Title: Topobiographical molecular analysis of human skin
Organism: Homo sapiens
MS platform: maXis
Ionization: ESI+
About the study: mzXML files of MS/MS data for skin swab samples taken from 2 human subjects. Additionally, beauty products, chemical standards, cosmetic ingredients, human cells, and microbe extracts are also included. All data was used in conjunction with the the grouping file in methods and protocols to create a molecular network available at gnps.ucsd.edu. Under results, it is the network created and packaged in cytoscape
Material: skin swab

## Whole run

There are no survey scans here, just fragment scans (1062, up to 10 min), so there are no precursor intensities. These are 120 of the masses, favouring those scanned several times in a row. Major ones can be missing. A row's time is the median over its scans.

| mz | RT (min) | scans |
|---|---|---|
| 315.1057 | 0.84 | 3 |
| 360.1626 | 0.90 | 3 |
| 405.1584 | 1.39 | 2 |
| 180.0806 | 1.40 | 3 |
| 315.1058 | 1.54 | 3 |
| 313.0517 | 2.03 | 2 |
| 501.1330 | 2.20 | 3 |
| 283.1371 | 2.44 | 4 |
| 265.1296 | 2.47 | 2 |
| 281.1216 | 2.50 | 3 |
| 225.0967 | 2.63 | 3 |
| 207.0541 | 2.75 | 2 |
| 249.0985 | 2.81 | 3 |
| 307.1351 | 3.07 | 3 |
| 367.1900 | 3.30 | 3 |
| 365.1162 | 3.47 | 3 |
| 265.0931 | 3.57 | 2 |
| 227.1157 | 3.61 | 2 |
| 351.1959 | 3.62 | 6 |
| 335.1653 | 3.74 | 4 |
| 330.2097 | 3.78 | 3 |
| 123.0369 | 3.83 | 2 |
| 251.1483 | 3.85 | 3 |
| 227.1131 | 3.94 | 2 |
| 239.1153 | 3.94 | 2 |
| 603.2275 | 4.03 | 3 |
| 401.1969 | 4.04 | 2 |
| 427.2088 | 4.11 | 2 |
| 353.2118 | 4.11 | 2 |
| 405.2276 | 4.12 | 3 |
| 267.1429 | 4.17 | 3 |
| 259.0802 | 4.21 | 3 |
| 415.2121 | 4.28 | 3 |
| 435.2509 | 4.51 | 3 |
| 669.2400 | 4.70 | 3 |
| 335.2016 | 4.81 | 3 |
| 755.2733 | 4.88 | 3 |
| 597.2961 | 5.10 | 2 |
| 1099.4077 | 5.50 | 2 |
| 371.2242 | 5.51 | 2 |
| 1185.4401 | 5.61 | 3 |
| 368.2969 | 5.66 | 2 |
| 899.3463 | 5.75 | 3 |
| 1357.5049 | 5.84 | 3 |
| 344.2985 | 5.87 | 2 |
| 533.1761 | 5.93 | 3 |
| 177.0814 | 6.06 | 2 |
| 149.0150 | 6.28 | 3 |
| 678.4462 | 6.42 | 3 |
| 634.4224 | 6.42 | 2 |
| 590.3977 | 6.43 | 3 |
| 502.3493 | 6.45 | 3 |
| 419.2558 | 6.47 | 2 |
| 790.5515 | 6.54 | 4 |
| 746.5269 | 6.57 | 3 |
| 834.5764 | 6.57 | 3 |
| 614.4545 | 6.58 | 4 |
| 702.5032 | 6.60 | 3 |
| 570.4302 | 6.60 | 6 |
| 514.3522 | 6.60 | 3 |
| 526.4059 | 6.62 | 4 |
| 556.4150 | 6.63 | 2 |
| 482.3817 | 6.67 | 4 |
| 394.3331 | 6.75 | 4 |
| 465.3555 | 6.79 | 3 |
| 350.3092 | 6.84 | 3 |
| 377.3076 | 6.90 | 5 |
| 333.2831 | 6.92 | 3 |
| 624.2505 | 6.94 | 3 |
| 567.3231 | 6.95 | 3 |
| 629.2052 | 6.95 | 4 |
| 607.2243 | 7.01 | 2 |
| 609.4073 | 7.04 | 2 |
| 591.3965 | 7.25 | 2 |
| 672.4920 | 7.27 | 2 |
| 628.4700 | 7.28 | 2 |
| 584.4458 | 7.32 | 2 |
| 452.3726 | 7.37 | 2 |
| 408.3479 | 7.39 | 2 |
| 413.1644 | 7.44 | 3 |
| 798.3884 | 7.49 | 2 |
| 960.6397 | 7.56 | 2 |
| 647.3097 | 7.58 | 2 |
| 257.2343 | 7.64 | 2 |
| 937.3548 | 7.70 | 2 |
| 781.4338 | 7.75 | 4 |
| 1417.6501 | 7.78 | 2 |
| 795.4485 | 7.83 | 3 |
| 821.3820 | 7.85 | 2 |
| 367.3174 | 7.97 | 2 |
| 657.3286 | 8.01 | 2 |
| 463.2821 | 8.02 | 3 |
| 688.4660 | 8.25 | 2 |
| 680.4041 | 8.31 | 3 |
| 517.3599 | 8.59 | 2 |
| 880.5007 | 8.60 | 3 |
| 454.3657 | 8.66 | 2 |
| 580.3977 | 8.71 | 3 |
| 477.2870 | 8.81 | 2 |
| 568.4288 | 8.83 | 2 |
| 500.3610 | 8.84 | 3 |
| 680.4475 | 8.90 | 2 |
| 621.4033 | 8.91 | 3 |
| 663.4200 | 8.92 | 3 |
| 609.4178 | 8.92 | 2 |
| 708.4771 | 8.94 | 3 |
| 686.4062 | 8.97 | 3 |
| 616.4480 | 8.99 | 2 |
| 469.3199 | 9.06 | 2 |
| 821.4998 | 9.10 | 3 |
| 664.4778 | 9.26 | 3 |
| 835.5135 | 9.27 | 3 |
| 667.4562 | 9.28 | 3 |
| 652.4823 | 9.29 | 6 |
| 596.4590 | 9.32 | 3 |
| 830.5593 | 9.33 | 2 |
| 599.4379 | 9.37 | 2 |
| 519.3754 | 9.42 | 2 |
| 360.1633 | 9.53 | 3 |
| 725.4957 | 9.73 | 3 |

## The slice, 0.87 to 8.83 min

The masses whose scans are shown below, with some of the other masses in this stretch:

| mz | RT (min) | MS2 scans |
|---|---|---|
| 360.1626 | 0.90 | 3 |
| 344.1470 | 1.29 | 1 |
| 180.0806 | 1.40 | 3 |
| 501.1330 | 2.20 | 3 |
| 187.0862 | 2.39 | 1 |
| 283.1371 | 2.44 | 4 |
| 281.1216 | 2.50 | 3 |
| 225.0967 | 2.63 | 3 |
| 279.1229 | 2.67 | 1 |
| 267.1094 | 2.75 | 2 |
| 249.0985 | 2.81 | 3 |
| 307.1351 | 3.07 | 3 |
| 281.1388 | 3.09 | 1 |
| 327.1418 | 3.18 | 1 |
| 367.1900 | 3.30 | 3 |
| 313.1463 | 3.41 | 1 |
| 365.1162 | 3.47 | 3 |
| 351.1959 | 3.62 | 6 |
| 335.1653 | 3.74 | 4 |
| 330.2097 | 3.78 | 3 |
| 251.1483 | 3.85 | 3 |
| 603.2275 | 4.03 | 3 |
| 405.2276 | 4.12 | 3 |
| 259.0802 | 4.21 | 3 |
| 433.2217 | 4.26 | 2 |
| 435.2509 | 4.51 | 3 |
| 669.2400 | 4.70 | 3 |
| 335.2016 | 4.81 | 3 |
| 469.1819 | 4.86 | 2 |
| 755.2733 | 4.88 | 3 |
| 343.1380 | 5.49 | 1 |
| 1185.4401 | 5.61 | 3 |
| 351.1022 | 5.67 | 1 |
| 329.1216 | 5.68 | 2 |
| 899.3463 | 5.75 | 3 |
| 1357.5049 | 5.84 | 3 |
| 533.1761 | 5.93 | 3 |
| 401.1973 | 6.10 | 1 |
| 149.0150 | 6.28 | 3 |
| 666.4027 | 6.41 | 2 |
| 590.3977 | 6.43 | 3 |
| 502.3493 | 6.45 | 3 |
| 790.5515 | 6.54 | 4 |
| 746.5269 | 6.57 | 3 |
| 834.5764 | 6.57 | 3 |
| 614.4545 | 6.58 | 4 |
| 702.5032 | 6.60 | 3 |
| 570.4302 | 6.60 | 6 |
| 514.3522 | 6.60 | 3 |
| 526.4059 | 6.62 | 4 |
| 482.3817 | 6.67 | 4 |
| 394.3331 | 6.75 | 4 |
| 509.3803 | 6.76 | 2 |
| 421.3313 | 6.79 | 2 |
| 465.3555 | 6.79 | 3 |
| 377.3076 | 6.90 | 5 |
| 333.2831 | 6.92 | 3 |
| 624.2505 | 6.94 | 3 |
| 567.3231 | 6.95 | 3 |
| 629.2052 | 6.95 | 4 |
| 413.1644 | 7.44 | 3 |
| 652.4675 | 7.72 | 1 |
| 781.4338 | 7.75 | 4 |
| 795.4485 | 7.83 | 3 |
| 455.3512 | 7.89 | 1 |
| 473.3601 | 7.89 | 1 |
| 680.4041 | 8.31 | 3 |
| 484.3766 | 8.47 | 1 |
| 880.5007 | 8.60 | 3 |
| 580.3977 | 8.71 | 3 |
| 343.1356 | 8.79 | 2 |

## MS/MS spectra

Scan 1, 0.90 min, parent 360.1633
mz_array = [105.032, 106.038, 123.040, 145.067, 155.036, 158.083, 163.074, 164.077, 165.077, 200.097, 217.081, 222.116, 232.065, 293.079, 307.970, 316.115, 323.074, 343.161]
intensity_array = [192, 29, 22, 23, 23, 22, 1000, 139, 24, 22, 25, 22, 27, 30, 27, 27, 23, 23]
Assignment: Ion formula probably C16H26NO8+. A better scan would help confirm this. Estimated probability 0.69.
Fragment ions:
m/z 105.032 C7H5O+
m/z 163.074 C10H11O2+

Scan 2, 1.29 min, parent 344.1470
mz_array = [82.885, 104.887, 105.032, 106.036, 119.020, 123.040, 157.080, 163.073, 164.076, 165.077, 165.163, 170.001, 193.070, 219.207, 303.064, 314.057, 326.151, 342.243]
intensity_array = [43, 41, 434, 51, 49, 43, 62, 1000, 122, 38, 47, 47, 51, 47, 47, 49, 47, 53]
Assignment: Ion formula probably C19H22NO5+. A better scan would help confirm this. Estimated probability 0.61.
Fragment ions:
m/z 105.032 C7H5O+
m/z 163.073 C10H11O2+

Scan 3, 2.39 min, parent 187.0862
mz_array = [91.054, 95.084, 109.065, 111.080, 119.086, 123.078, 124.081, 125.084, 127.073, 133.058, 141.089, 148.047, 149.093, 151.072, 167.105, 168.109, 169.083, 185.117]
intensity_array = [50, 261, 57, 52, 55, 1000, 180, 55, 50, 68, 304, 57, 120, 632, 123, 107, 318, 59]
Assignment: Ion formula probably C11H11N2O+. This spectrum alone may not be enough to confirm it. Some main peaks are unassigned, so the spectrum may be mixed.

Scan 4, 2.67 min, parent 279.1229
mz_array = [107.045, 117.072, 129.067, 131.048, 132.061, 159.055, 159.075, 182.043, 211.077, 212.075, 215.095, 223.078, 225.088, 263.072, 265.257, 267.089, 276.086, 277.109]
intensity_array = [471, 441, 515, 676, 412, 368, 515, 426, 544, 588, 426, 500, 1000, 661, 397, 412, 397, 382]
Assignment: Ion formula probably C15H19O5+. Some main peaks are unassigned, so the spectrum may be mixed.

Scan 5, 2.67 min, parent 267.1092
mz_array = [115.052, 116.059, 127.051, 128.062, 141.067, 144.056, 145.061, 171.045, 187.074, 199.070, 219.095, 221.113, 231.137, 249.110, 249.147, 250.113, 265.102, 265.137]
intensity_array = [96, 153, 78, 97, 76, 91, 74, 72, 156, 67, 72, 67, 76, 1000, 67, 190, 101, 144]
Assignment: Ion formula probably C14H16N2NaO2+. Another ion of the same compound would help confirm this. Some main peaks are unassigned, so the spectrum may be mixed.

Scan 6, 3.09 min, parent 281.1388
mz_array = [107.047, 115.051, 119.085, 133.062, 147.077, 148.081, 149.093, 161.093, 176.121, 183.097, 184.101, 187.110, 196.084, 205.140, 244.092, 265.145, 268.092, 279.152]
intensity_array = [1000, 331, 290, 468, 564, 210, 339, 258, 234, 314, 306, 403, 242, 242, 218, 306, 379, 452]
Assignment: Ion formula probably C15H21O5+. A better scan would help confirm this. Some main peaks are unassigned, so the spectrum may be mixed.

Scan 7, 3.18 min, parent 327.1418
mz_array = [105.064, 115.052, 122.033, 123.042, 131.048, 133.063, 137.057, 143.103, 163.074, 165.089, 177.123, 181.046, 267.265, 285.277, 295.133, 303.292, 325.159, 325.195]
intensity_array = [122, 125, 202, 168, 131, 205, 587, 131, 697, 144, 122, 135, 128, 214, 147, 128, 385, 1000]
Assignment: Ion formula probably C14H24NaO7+. This spectrum alone may not be enough to confirm it. Estimated probability 0.73.
Fragment ions:
m/z 131.048 C9H7O+
m/z 163.074 C10H11O2+
m/z 177.123 C10H18NaO+
m/z 181.046 C7H10NaO4+

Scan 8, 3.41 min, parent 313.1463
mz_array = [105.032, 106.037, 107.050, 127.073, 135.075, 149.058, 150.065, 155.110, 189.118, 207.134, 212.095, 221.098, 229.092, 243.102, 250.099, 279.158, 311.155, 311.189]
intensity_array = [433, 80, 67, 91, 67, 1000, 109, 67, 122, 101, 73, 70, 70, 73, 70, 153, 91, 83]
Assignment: Ion formula probably C19H21O4+. A better scan would help confirm this. Estimated probability 0.82.
Fragment ions:
m/z 105.032 C7H5O+
m/z 107.050 C7H7O+
m/z 127.073 C7H11O2+
m/z 149.058 C9H9O2+
m/z 243.102 C15H15O3+ (C4H6O lost)

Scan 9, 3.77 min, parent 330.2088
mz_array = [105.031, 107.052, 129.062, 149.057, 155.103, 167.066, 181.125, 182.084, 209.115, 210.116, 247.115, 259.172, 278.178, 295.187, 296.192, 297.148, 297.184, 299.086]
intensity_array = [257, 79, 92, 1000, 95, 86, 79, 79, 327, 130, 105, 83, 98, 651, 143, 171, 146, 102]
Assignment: Ion formula probably C20H28NO3+. A better scan would help confirm this. Estimated probability 0.79.
Fragment ions:
m/z 105.031 C7H5O+
m/z 149.057 C9H9O2+
m/z 209.115 C12H17O3+

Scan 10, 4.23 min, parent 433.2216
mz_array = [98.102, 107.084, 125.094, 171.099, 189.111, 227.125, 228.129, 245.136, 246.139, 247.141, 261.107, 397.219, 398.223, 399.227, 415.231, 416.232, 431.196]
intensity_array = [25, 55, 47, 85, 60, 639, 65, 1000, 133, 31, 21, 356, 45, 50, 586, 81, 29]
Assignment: Ion formula probably C24H33O7+. This spectrum alone may not be enough to confirm it. Estimated probability 0.52.
Fragment ions:
m/z 107.084 C8H11+
m/z 125.094 C8H13O+
m/z 171.099 C9H15O3+
m/z 189.111 C9H17O4+
m/z 227.125 C12H19O4+
m/z 245.136 C12H21O5+

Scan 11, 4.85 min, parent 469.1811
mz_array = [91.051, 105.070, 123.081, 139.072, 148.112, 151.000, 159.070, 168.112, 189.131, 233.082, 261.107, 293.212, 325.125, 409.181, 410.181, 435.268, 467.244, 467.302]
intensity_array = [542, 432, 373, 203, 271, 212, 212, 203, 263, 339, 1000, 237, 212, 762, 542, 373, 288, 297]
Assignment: Likely Evatanepag, CC(C)(C)c1ccc(CN(Cc2cccc(OCC(=O)O)c2)S(=O)(=O)c2cccnc2)cc1 (C25H28N2O5S, [M+H]+). A better scan would help confirm this. Estimated probability 0.75.
Structure candidates for C25H28N2O5S [M+H]+, most likely first:
Evatanepag, CC(C)(C)c1ccc(CN(Cc2cccc(OCC(=O)O)c2)S(=O)(=O)c2cccnc2)cc1 0.75
other 0.25
Fragment ions:
m/z 91.051 C2H7N2O2+
m/z 105.070 C8H9+
m/z 123.081 C8H11O+
m/z 139.072 C3H11N2O4+
m/z 148.112 C10H14N+
m/z 189.131 C10H21OS+
m/z 261.107 C14H17N2OS+
m/z 325.125 C20H21O2S+

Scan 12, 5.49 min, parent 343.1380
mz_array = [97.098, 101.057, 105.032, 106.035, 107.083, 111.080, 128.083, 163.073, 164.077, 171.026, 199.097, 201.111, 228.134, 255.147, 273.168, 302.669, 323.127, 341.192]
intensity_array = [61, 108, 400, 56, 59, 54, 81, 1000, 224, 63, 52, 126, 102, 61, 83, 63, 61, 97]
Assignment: Ion formula probably C16H23O8+. Another ion of the same compound would help confirm this. Estimated probability 0.58.
Fragment ions:
m/z 101.057 C5H9O2+
m/z 105.032 C7H5O+
m/z 111.080 C7H11O+
m/z 163.073 C10H11O2+
m/z 171.026 C7H7O5+
m/z 199.097 C10H15O4+
m/z 201.111 C10H17O4+

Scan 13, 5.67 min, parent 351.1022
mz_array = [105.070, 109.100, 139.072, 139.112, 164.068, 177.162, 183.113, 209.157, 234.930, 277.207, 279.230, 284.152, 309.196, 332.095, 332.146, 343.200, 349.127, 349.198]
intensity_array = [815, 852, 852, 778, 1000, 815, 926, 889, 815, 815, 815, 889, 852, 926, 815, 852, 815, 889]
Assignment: Ion formula probably C16H16N4NaO4+. Another ion of the same compound would help confirm this.

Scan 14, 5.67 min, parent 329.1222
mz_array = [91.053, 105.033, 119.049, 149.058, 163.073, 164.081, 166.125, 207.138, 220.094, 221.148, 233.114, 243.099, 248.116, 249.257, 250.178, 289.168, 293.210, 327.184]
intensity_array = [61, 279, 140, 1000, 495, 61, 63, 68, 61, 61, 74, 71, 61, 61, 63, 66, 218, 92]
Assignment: C16H17N4O4+; most likely C16H16N4O4 as [M+H]+. No structure assigned. A better scan would help confirm this. Estimated probability 0.72.
Fragment ions:
m/z 91.053 C7H7+
m/z 105.033 C7H5O+
m/z 119.049 C8H7O+
m/z 149.058 C9H9O2+
m/z 164.081 C8H10N3O+
m/z 233.114 C14H17O3+ (C2N4O lost)

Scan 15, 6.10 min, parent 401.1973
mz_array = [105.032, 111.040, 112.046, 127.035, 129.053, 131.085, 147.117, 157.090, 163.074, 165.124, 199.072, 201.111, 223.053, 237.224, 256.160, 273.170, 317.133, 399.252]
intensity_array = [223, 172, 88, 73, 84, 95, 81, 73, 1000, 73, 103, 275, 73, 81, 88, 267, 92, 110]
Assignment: C23H29O6+; most likely C23H28O6 as [M+H]+. No structure assigned. A better scan would help confirm this. Estimated probability 0.81.
Structure candidates for C23H28O6 [M+H]+, most likely first:
2-[2-(2-benzoyloxypropoxy)propoxy]propyl benzoate, CC(COC(=O)c1ccccc1)OCC(C)OCC(C)OC(=O)c1ccccc1 0.39
3-[3-(3-benzoyloxypropoxy)propoxy]propyl benzoate, O=C(OCCCOCCCOCCCOC(=O)c1ccccc1)c1ccccc1 0.13
other 0.48
Fragment ions:
m/z 105.032 C7H5O+
m/z 129.053 C6H9O3+
m/z 131.085 C10H11+
m/z 147.117 C11H15+
m/z 163.074 C10H11O2+
m/z 201.111 C10H17O4+
m/z 317.133 C18H21O5+ (C5H8O lost)

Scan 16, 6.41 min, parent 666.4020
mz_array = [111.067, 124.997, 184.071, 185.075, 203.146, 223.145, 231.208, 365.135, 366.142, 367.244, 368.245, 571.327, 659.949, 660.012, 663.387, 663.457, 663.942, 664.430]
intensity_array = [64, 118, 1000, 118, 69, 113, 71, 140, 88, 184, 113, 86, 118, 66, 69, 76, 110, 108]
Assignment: Probably PC 24:2;O3, C32H60NO11P, as [M+H]+. A better scan would help confirm this. Estimated probability 0.75.
Fragment ions:
m/z 184.071 C5H15NO4P+
m/z 231.208 C17H27+
m/z 367.244 C21H35O5+
m/z 571.327 C26H52O11P+ (C6H9N lost)

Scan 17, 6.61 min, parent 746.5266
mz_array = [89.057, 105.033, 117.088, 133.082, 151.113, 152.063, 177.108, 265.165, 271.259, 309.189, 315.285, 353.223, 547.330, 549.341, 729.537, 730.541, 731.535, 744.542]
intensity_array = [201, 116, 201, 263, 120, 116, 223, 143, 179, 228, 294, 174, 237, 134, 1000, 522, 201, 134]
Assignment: Ion formula probably C36H76NO14+. This spectrum alone may not be enough to confirm it.

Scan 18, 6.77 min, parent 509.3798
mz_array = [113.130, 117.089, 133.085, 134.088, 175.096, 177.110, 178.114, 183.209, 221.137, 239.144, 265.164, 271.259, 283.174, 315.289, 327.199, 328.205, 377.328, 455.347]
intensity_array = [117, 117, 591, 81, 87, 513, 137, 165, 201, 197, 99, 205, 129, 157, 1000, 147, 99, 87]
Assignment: Ion formula probably C30H53O6+. A better scan would help confirm this. Estimated probability 0.79.
Fragment ions:
m/z 113.130 C8H17+
m/z 117.089 C6H13O2+
m/z 175.096 C8H15O4+
m/z 183.209 C13H27+
m/z 239.144 C17H19O+
m/z 265.164 C12H25O6+
m/z 271.259 C17H35O2+
m/z 315.289 C19H39O3+
m/z 377.328 C21H45O5+
m/z 455.347 C30H47O3+ (3 H2O lost)

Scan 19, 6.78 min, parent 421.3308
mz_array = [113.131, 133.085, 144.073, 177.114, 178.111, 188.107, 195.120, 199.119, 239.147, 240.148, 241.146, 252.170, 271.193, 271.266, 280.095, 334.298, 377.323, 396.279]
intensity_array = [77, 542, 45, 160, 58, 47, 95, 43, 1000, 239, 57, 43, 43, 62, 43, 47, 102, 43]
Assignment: Ion formula probably C26H45O4+. A better scan would help confirm this. Some main peaks are unassigned, so the spectrum may be mixed.

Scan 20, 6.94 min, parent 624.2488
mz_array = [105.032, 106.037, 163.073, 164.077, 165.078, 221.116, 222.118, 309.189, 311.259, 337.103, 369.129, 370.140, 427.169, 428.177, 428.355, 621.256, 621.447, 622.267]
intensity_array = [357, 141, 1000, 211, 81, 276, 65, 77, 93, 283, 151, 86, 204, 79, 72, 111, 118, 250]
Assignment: Ion formula probably C26H42NO16+. A better scan would help confirm this. Estimated probability 0.79.
Fragment ions:
m/z 105.032 C7H5O+
m/z 163.073 C10H11O2+
m/z 221.116 C13H17O3+
m/z 309.189 C14H29O7+
m/z 337.103 C20H17O5+
m/z 427.169 C24H27O7+
m/z 428.177 C16H30NO12+

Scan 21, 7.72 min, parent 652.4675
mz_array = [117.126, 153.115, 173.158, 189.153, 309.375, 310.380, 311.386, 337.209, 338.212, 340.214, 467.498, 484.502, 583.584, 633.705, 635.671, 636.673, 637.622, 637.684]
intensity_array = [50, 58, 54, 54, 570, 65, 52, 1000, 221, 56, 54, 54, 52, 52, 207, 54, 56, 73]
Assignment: Ion formula probably C35H68NNaO6P+. Another ion of the same compound would help confirm this. Estimated probability 0.53.
Fragment ions:
m/z 117.126 C7H17O+

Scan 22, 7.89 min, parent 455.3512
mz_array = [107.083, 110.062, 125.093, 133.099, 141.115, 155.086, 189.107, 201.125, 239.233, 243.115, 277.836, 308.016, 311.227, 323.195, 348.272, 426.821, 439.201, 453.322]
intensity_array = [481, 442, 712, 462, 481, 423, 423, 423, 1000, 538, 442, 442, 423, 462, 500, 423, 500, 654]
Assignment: Ion formula probably C30H47O3+. Another ion of the same compound would help confirm this.

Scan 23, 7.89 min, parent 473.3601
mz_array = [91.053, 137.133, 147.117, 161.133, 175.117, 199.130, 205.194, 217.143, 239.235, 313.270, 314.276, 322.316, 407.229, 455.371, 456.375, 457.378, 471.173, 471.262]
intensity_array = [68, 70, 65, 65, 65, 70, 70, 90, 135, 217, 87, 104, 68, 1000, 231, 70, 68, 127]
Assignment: Ion formula probably C30H49O4+. A better scan would help confirm this. Some main peaks are unassigned, so the spectrum may be mixed.

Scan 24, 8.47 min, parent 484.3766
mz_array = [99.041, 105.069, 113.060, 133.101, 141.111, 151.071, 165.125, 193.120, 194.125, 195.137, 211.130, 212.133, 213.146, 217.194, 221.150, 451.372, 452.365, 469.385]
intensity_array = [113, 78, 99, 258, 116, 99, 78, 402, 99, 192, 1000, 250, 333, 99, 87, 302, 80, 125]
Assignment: Ion formula probably C29H51NNaO3+. Another ion of the same compound would help confirm this. Estimated probability 0.57.
Fragment ions:
m/z 99.041 C3H8NaO2+
m/z 105.069 C8H9+
m/z 113.060 C6H9O2+
m/z 133.101 C10H13+
m/z 151.071 C7H12NaO2+
m/z 195.137 C12H19O2+
m/z 217.194 C16H25+

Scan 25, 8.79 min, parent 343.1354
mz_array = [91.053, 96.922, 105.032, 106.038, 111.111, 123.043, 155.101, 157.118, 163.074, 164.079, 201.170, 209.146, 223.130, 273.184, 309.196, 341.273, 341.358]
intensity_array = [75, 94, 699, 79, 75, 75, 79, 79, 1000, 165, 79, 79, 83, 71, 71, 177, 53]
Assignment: Ion formula probably C16H23O8+. A better scan would help confirm this. Estimated probability 0.72.
Fragment ions:
m/z 91.053 C7H7+
m/z 105.032 C7H5O+
m/z 123.043 C7H7O2+
m/z 163.074 C10H11O2+
m/z 223.130 C13H19O3+

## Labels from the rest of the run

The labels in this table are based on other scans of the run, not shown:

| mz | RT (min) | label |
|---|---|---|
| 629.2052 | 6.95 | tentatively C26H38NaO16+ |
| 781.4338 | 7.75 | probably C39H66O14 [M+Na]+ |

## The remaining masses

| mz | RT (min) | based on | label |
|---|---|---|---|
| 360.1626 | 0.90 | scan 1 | tentatively C16H26NO8+ |
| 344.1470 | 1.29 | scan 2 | tentatively C19H22NO5+ |
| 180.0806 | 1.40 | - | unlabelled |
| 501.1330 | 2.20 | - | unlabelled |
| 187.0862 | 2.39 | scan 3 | tentatively C11H11N2O+ (the spectrum may be mixed) |
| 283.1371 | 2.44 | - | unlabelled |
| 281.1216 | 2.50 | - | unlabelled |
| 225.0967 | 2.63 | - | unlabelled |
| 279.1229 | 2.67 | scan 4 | tentatively C15H19O5+ (the spectrum may be mixed) |
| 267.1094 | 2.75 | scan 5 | tentatively C14H16N2NaO2+ (the spectrum may be mixed) |
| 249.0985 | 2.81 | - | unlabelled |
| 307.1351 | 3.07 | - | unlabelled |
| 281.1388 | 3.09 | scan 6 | tentatively C15H21O5+ (the spectrum may be mixed) |
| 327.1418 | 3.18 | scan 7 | tentatively C14H24NaO7+ |
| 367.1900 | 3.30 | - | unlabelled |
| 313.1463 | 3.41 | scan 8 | tentatively C19H21O4+ |
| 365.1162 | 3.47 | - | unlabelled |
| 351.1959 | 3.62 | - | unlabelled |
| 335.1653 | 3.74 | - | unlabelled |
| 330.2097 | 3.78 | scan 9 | tentatively C20H28NO3+ |
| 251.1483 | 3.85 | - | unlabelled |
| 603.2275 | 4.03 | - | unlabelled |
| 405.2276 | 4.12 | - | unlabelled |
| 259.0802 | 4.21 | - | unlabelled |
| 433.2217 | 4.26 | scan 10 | tentatively C24H33O7+ |
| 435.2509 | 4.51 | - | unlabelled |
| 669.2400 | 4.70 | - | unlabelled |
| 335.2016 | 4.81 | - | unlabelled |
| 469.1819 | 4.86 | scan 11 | likely Evatanepag, C25H28N2O5S [M+H]+ |
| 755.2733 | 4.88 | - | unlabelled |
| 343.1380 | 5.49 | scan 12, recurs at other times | tentatively C16H23O8+ (perhaps background, or a peak's tail) |
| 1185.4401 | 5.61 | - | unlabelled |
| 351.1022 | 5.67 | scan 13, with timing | probably [M+Na]+ of the molecule that gives 329.1216 (C16H16N4O4) |
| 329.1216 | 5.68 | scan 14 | probably C16H16N4O4 [M+H]+ |
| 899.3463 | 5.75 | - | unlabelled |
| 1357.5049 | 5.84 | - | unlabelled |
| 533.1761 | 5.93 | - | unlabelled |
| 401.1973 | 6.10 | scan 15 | probably C23H28O6 [M+H]+ |
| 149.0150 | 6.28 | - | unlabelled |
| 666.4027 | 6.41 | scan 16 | likely PC 24:2;O3, C32H60NO11P [M+H]+ |
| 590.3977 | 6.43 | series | likely an ethoxylated polymer, in a series 44.026 Da apart in neutral mass |
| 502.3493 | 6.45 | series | likely an ethoxylated polymer, in a series 44.026 Da apart in neutral mass |
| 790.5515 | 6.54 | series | likely an ethoxylated polymer, in a series 44.026 Da apart in neutral mass |
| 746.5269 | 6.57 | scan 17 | tentatively C36H76NO14+, in a PEG-type series, so probably a contaminant |
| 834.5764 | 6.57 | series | likely an ethoxylated polymer, in a series 44.026 Da apart in neutral mass |
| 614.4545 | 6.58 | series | likely an ethoxylated polymer, in a series 44.026 Da apart in neutral mass |
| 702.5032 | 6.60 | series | likely an ethoxylated polymer, in a series 44.026 Da apart in neutral mass |
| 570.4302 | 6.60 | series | likely an ethoxylated polymer, in a series 44.026 Da apart in neutral mass |
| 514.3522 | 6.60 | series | likely an ethoxylated polymer, in a series 44.026 Da apart in neutral mass |
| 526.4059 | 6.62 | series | likely an ethoxylated polymer, in a series 44.026 Da apart in neutral mass |
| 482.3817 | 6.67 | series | likely an ethoxylated polymer, in a series 44.026 Da apart in neutral mass |
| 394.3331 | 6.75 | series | likely an ethoxylated polymer, in a series 44.026 Da apart in neutral mass |
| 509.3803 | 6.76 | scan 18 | tentatively C30H53O6+, in a PEG-type series, so probably a contaminant |
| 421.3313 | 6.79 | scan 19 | tentatively C26H45O4+ (the spectrum may be mixed), in a PEG-type series, so probably a contaminant |
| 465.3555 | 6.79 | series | likely an ethoxylated polymer, in a series 44.026 Da apart in neutral mass |
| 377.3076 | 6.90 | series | likely an ethoxylated polymer, in a series 44.026 Da apart in neutral mass |
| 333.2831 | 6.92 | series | likely an ethoxylated polymer, in a series 44.026 Da apart in neutral mass |
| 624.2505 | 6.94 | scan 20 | tentatively C26H42NO16+ |
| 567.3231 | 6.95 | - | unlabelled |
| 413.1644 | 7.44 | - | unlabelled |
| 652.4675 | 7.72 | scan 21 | tentatively C35H68NNaO6P+ |
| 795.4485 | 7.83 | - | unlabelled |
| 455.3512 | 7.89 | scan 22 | tentatively C30H47O3+ |
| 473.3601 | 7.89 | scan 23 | tentatively C30H49O4+ (the spectrum may be mixed) |
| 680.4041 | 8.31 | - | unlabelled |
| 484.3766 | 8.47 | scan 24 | tentatively C29H51NNaO3+ |
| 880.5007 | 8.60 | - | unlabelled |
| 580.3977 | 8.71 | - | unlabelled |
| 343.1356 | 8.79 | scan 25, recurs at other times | tentatively C16H23O8+ (perhaps background, or a peak's tail) |

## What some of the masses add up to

- At 5.68 min, 2 masses probably come from one molecule, C16H16N4O4: 329.1216 [M+H]+ and 351.1022 [M+Na]+.